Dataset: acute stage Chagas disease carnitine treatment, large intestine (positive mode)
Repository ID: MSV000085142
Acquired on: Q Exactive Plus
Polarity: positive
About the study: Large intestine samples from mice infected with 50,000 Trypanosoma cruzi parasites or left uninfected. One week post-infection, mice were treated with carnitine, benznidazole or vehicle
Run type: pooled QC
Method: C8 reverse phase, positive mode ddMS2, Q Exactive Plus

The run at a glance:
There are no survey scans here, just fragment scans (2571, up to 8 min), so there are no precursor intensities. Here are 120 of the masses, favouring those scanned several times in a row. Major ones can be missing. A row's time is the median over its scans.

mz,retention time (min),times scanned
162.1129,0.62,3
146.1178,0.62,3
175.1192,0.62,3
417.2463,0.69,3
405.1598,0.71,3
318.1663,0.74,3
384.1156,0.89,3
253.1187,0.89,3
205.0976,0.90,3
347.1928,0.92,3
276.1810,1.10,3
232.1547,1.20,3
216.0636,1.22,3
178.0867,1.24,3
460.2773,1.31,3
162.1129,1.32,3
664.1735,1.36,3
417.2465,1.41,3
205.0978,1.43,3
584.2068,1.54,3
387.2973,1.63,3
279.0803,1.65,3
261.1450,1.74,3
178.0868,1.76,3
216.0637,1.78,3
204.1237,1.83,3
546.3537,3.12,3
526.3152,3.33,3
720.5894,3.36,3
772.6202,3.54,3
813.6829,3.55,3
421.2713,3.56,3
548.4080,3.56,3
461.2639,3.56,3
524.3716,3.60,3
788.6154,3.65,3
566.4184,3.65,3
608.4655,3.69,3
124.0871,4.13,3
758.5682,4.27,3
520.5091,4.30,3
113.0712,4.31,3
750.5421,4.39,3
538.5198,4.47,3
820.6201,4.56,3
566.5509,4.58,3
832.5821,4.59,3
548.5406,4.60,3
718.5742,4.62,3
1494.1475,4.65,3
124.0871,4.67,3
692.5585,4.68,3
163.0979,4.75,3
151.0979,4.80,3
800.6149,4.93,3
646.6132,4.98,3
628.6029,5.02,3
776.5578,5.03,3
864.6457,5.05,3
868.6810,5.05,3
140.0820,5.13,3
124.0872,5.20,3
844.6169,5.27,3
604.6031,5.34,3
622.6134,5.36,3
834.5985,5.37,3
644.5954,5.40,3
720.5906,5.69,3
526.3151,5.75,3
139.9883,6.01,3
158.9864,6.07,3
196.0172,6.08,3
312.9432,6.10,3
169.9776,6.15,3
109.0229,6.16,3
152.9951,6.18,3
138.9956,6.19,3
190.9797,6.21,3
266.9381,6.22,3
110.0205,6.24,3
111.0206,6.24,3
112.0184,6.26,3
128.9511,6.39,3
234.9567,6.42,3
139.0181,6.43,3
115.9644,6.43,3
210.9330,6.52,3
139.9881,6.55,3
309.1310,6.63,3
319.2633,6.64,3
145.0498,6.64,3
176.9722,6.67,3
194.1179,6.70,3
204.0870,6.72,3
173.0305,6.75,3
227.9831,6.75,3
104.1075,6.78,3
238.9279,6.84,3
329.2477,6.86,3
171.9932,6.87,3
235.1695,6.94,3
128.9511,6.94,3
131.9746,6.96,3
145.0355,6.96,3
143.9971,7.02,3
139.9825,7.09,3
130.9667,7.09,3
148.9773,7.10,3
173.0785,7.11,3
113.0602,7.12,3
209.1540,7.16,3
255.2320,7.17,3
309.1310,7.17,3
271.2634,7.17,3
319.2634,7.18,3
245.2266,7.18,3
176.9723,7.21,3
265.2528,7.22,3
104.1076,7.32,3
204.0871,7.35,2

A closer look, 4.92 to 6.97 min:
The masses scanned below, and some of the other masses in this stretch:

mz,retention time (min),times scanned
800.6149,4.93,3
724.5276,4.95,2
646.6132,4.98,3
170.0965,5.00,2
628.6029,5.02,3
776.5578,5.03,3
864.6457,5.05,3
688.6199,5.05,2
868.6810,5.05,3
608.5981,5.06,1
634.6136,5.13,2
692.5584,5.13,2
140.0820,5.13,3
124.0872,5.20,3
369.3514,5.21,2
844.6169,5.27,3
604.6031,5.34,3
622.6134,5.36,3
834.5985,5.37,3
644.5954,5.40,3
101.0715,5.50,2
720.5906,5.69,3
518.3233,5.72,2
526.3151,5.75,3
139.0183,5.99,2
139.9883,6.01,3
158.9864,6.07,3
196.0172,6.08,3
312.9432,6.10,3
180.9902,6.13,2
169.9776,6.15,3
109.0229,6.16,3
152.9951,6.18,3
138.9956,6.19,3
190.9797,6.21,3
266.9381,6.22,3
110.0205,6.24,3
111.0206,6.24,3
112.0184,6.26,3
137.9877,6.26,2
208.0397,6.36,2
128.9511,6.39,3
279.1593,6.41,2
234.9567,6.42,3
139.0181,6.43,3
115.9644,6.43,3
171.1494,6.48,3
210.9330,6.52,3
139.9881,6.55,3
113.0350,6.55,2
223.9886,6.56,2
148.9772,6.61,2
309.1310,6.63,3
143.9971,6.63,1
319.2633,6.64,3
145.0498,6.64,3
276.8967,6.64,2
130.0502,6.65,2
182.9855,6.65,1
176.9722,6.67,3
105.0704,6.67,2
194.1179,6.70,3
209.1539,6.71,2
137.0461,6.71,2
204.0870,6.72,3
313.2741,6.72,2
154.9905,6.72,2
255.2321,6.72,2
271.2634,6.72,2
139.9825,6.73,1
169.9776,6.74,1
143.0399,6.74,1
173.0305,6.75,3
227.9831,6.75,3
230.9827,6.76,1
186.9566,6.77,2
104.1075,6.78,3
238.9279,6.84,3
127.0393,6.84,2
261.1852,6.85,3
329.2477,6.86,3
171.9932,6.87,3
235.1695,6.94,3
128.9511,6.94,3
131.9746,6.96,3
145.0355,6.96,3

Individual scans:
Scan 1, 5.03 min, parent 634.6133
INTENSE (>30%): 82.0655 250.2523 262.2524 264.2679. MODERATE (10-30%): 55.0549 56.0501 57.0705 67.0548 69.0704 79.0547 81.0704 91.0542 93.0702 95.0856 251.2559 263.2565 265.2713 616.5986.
ceramide; Cer 41:2;O2; C41H79NO3; [M+H]+.
Peaks: 55.0549 C4H7+ | 56.0501 C3H6N+ | 57.0705 C4H9+ | 67.0548 C5H7+ | 69.0704 C5H9+ | 79.0547 C6H7+ | 81.0704 C6H9+ | 82.0655 C5H8N+ | 91.0542 C7H7+ | 93.0702 C7H9+ | 95.0856 C7H11+ | 250.2523 C17H32N+ | 262.2524 C18H32N+ | 264.2679 C18H34N+

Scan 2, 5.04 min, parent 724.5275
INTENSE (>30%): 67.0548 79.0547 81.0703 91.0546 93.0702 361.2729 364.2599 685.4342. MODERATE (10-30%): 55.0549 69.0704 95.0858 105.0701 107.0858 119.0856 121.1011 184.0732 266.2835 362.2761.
Composition C41H75NO7P+; not identified further.
Peaks: 55.0549 C4H7+ | 67.0548 C5H7+ | 69.0704 C5H9+ | 79.0547 C6H7+ | 81.0703 C6H9+ | 91.0546 C7H7+ | 93.0702 C7H9+ | 95.0858 C7H11+ | 105.0701 C8H9+ | 107.0858 C8H11+ | 119.0856 C9H11+ | 121.1011 C9H13+ | 184.0732 C5H15NO4P+ | 266.2835 C18H36N+ | 361.2729 C23H37O3+ | 364.2599 C18H39NO4P+

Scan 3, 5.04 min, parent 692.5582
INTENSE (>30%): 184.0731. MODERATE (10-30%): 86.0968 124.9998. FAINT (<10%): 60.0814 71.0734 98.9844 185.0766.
ether phosphatidylcholine; PC O-30:0; C38H78NO7P; [M+H]+. Only the total of carbons and double bonds is known.
Peaks: 60.0814 C3H10N+ | 86.0968 C5H12N+ | 124.9998 C2H6O4P+ | 184.0731 C5H15NO4P+

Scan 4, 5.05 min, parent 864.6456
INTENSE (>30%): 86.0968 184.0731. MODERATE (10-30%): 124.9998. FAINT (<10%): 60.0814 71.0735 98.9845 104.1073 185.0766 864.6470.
[M+H]+ of PC 42:5, C50H90NO8P (rule-based lipid annotation). Only the total of carbons and double bonds is known.
Peaks: 60.0814 C3H10N+ | 86.0968 C5H12N+ | 124.9998 C2H6O4P+ | 184.0731 C5H15NO4P+ | 864.6470 precursor

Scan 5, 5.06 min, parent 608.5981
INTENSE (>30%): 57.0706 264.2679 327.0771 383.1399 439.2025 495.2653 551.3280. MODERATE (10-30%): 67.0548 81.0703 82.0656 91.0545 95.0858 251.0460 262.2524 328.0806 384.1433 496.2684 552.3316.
Level 3: Cer 18:1;O2/21:0 | C39H77NO3 | [M+H]+. Double-bond positions are not determined.
Peaks: 57.0706 C4H9+ | 67.0548 C5H7+ | 81.0703 C6H9+ | 82.0656 C5H8N+ | 91.0545 C7H7+ | 95.0858 C7H11+ | 262.2524 C18H32N+ | 264.2679 C18H34N+

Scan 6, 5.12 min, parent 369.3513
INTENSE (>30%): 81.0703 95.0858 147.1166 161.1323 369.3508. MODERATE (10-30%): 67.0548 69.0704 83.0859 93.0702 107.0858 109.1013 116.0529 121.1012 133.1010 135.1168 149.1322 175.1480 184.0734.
Formula only (level 4): ion C27H45+; adduct uncertain.
Peaks: 67.0548 C5H7+ | 69.0704 C5H9+ | 81.0703 C6H9+ | 83.0859 C6H11+ | 93.0702 C7H9+ | 95.0858 C7H11+ | 107.0858 C8H11+ | 109.1013 C8H13+ | 121.1012 C9H13+ | 133.1010 C10H13+ | 135.1168 C10H15+ | 147.1166 C11H15+ | 149.1322 C11H17+ | 161.1323 C12H17+ | 175.1480 C13H19+ | 369.3508 precursor

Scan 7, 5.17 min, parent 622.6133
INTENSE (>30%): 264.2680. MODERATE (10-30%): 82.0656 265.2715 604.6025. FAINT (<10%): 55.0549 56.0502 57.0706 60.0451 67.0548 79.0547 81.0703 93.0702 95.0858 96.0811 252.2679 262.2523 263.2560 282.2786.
Lipid: Cer 18:1;O2/22:0 (C40H79NO3, [M+H]+).
Peaks: 55.0549 C4H7+ | 56.0502 C3H6N+ | 57.0706 C4H9+ | 60.0451 C2H6NO+ | 67.0548 C5H7+ | 79.0547 C6H7+ | 81.0703 C6H9+ | 82.0656 C5H8N+ | 93.0702 C7H9+ | 95.0858 C7H11+ | 96.0811 C6H10N+ | 252.2679 C17H34N+ | 262.2523 C18H32N+ | 264.2680 C18H34N+ | 282.2786 C18H36NO+ | 604.6025 C40H78NO2+ loss of H2O

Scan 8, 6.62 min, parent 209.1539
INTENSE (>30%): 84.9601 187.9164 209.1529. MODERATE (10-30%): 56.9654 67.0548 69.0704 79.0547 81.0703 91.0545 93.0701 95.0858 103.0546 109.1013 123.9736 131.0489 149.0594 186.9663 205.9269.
Composition C13H21O2+; not identified further. Much of the strong signal is not assigned to this ion.

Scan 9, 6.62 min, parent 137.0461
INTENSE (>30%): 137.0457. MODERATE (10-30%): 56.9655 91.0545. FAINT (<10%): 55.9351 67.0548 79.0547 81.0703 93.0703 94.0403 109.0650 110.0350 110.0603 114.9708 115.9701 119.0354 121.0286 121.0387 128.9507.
Ion C5H5N4O+, likely [M+H]+ of C5H4N4O; structure open.

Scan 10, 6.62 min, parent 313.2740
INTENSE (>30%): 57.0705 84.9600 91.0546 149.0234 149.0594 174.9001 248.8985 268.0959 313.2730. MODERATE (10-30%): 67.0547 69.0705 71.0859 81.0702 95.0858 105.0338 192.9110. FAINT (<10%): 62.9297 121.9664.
Best ion formula, uncertain: C19H37O3+.

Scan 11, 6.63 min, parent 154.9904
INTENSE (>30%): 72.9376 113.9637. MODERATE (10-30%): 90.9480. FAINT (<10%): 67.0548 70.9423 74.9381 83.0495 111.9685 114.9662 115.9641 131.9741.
Reads as inorganic or metal-containing ion.

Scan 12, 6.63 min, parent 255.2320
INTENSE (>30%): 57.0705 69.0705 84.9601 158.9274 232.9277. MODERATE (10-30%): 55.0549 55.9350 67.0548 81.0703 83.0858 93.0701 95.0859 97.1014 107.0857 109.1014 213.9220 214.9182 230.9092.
Composition C16H31O2+; not identified further.
Peaks: 55.0549 C4H7+ | 57.0705 C4H9+ | 67.0548 C5H7+ | 69.0705 C5H9+ | 81.0703 C6H9+ | 83.0858 C6H11+ | 93.0701 C7H9+ | 95.0859 C7H11+ | 97.1014 C7H13+ | 107.0857 C8H11+ | 109.1014 C8H13+

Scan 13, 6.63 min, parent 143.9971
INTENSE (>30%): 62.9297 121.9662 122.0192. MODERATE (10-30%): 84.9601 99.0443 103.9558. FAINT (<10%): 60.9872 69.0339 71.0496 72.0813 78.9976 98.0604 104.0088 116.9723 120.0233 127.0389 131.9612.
Reads as inorganic or metal-containing ion. A better scan would help confirm this.

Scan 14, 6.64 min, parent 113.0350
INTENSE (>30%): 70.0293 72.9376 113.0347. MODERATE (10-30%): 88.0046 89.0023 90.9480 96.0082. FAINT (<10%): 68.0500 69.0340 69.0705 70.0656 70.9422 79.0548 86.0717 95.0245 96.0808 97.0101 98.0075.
Composition C4H5N2O2+; not identified further. A better scan would help confirm this.

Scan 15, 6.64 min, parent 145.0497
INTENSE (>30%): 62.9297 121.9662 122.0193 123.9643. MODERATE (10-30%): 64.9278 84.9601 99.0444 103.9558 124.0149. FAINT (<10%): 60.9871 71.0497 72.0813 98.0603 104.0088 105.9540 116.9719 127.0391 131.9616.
Composition C6H9O4+; not identified further. Much of the strong signal is not assigned to this ion.

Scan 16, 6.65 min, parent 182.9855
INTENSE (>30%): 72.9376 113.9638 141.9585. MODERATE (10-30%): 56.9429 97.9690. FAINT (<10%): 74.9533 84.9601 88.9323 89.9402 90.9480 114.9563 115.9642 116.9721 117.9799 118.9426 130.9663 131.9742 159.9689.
Reads as inorganic or metal-containing ion.

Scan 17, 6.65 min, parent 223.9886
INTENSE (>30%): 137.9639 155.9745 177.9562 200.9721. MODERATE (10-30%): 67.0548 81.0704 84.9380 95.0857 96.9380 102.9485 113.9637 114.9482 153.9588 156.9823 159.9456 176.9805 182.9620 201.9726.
Reads as inorganic or metal-containing ion.

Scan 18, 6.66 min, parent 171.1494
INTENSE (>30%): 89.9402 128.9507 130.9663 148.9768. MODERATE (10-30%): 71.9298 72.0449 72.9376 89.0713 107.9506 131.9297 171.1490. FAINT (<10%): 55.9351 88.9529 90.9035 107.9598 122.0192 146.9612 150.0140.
Best ion formula, uncertain: C9H19N2O+. This spectrum alone may not be enough to confirm it. Much of the strong signal is not assigned to this ion.

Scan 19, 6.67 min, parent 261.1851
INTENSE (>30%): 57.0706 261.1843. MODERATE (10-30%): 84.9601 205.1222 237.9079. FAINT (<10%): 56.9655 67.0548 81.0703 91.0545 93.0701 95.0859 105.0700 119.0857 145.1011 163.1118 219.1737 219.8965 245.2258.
Best ion formula, uncertain: C17H25O2+.
Peaks: 57.0706 C4H9+ | 67.0548 C5H7+ | 81.0703 C6H9+ | 91.0545 C7H7+ | 93.0701 C7H9+ | 95.0859 C7H11+ | 105.0700 C8H9+ | 119.0857 C9H11+ | 145.1011 C11H13+ | 163.1118 C11H15O+ loss of C6H10O | 205.1222 C13H17O2+ loss of C4H8 | 219.1737 C15H23O+ loss of C2H2O | 261.1843 precursor

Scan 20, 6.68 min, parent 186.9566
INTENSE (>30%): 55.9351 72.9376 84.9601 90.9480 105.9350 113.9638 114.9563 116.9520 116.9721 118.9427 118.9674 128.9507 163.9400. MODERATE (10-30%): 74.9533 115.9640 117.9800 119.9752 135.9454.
Reads as inorganic or metal-containing ion.

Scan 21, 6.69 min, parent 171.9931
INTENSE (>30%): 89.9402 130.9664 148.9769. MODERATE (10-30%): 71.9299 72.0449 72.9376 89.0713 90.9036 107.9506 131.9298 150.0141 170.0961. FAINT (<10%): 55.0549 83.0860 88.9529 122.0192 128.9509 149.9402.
Reads as inorganic or metal-containing ion.

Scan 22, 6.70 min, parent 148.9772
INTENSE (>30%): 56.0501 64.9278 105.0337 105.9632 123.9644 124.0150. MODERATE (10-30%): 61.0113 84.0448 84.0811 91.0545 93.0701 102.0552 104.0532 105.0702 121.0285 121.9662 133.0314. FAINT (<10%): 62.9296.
Reads as inorganic or metal-containing ion. A better scan would help confirm this.

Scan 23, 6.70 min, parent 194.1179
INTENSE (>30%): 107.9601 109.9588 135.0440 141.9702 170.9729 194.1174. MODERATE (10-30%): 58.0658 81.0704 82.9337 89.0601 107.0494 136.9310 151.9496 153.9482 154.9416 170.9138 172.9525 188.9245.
Ion C11H16NO2+, likely [M+H]+ of C11H15NO2; structure open. Much of the strong signal is not assigned to this ion.

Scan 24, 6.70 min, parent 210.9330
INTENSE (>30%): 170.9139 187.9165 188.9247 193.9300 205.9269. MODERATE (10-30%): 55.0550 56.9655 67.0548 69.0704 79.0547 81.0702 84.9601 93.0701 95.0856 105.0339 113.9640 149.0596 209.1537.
No annotation.

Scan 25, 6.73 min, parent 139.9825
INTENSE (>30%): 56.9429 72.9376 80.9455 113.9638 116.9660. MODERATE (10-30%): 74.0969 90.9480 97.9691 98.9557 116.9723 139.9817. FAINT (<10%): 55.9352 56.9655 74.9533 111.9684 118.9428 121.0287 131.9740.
Reads as inorganic or metal-containing ion.

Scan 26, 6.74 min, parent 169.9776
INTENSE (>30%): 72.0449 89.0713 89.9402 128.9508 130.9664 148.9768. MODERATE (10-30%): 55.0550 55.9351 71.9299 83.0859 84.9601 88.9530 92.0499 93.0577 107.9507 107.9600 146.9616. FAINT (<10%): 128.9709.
Reads as inorganic or metal-containing ion.

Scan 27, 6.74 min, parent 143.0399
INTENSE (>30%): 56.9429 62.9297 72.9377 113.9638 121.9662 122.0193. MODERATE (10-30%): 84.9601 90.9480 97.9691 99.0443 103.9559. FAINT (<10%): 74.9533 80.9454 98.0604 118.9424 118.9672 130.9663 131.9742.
Reads as inorganic or metal-containing ion.

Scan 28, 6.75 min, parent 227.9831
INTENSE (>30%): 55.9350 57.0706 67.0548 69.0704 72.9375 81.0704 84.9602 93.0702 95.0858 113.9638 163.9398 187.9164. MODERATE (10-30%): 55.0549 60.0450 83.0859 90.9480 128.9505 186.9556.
Probably not a sample metabolite as such: iron adduct ion, FeC7H7N3ONa+.

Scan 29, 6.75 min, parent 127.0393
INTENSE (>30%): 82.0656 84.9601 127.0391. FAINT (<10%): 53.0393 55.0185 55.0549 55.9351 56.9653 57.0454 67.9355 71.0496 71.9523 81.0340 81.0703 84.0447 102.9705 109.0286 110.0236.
Best ion formula, uncertain: C6H7O3+. Another ion of the same compound would help confirm this. Much of the strong signal is not assigned to this ion.

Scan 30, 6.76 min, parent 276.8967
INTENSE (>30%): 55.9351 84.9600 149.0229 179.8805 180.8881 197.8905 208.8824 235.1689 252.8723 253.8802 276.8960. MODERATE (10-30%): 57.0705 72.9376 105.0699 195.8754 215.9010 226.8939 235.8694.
Reads as inorganic or metal-containing ion.

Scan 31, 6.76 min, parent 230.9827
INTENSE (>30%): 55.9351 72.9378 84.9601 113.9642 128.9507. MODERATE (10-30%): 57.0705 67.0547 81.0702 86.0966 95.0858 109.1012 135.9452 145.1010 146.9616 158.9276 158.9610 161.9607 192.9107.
Probably not a sample metabolite as such: iron adduct ion, FeC6H9NO5+. A better scan would help confirm this.

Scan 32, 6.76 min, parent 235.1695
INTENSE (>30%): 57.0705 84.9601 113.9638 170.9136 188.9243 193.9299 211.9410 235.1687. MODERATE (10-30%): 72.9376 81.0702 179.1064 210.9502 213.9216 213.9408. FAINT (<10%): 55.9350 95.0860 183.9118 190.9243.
Ion C15H23O2+, likely [M+H]+ of C15H22O2; structure open. Much of the strong signal is not assigned to this ion.

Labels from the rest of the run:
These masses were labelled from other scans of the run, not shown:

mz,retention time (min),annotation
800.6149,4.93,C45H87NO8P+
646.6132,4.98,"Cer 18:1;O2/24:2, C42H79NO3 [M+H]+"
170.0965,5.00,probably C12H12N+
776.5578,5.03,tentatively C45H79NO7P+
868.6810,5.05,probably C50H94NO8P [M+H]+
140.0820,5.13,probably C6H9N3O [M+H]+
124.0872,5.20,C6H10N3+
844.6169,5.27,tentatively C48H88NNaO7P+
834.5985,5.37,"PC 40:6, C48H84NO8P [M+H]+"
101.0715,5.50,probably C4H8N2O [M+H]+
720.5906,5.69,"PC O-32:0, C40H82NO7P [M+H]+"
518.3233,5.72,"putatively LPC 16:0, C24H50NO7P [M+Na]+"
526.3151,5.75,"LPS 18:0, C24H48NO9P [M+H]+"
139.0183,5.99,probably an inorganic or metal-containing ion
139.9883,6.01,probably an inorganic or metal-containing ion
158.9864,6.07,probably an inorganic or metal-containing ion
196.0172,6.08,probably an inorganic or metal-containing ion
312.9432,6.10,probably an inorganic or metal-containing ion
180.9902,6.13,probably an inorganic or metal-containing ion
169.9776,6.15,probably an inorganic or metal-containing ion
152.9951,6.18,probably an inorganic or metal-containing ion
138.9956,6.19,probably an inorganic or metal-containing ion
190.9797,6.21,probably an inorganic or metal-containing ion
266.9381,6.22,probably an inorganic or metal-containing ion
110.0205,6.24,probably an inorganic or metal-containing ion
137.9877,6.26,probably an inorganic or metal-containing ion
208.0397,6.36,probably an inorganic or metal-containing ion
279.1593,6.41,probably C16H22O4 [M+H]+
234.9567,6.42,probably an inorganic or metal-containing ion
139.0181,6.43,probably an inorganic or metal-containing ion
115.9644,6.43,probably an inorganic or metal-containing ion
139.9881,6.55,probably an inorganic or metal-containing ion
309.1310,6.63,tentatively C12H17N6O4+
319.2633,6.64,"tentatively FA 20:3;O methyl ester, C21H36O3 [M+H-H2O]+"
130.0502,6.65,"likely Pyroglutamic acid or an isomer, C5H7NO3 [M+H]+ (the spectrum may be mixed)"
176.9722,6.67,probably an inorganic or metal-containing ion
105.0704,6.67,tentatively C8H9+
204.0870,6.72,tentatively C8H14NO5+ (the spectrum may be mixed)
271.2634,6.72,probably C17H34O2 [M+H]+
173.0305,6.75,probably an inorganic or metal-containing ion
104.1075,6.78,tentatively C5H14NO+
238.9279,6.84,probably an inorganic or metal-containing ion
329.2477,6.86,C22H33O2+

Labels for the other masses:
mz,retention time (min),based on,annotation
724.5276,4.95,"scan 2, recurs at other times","C41H75NO7P+ (perhaps background, or a peak's tail)"
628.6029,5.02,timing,probably [M+H-H2O]+ of the molecule that gives 646.6132 (Cer 18:1;O2/24:2)
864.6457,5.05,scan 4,"PC 42:5, C50H90NO8P [M+H]+"
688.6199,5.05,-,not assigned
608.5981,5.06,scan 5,"Cer 18:1;O2/21:0, C39H77NO3 [M+H]+"
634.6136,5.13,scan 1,"Cer 41:2;O2, C41H79NO3 [M+H]+"
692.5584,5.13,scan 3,"PC O-30:0, C38H78NO7P [M+H]+"
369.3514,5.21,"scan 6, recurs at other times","C27H45+ (perhaps background, or a peak's tail)"
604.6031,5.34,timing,probably [M+H-H2O]+ of the molecule that gives 622.6134 (Cer 18:1;O2/22:0)
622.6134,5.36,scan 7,"Cer 18:1;O2/22:0, C40H79NO3 [M+H]+"
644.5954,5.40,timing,probably [M+Na]+ of the molecule that gives 622.6134 (Cer 18:1;O2/22:0)
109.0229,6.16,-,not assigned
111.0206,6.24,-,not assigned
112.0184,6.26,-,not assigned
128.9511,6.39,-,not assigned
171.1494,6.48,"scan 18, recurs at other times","tentatively C9H19N2O+ (the spectrum may be mixed) (perhaps background, or a peak's tail)"
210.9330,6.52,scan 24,not assigned
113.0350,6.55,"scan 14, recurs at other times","probably C4H5N2O2+ (perhaps background, or a peak's tail)"
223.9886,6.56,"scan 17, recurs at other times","probably an inorganic or metal-containing ion (perhaps background, or a peak's tail)"
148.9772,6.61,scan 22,probably an inorganic or metal-containing ion
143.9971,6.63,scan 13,probably an inorganic or metal-containing ion
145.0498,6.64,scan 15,probably C6H9O4+ (the spectrum may be mixed)
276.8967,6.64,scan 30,probably an inorganic or metal-containing ion
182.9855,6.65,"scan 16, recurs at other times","probably an inorganic or metal-containing ion (perhaps background, or a peak's tail)"
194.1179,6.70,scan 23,probably C11H15NO2 [M+H]+ (the spectrum may be mixed)
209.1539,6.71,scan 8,probably C13H21O2+ (the spectrum may be mixed)
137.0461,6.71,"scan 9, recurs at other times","probably C5H4N4O [M+H]+ (perhaps background, or a peak's tail)"
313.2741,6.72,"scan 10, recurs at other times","tentatively C19H37O3+ (perhaps background, or a peak's tail)"
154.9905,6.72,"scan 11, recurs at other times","probably an inorganic or metal-containing ion (perhaps background, or a peak's tail)"
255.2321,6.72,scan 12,C16H31O2+
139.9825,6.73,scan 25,probably an inorganic or metal-containing ion
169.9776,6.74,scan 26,probably an inorganic or metal-containing ion
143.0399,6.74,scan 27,probably an inorganic or metal-containing ion
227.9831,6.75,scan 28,probably an iron adduct ion
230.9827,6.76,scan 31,probably an iron adduct ion
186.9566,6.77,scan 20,probably an inorganic or metal-containing ion
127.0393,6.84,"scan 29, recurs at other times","tentatively C6H7O3+ (the spectrum may be mixed) (perhaps background, or a peak's tail)"
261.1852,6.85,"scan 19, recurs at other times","tentatively C17H25O2+ (perhaps background, or a peak's tail)"
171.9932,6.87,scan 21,probably an inorganic or metal-containing ion
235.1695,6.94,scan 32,probably C15H22O2 [M+H]+ (the spectrum may be mixed)
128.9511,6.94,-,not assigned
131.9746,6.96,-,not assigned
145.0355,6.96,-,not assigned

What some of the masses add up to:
- At 4.98 min, 2 masses probably come from one molecule, Cer 18:1;O2/24:2 (C42H79NO3): 646.6132 [M+H]+ and 628.6029 [M+H-H2O]+.
- At 5.36 min, 3 masses probably come from one molecule, Cer 18:1;O2/22:0 (C40H79NO3): 622.6134 [M+H]+, 644.5954 [M+Na]+ and 604.6031 [M+H-H2O]+.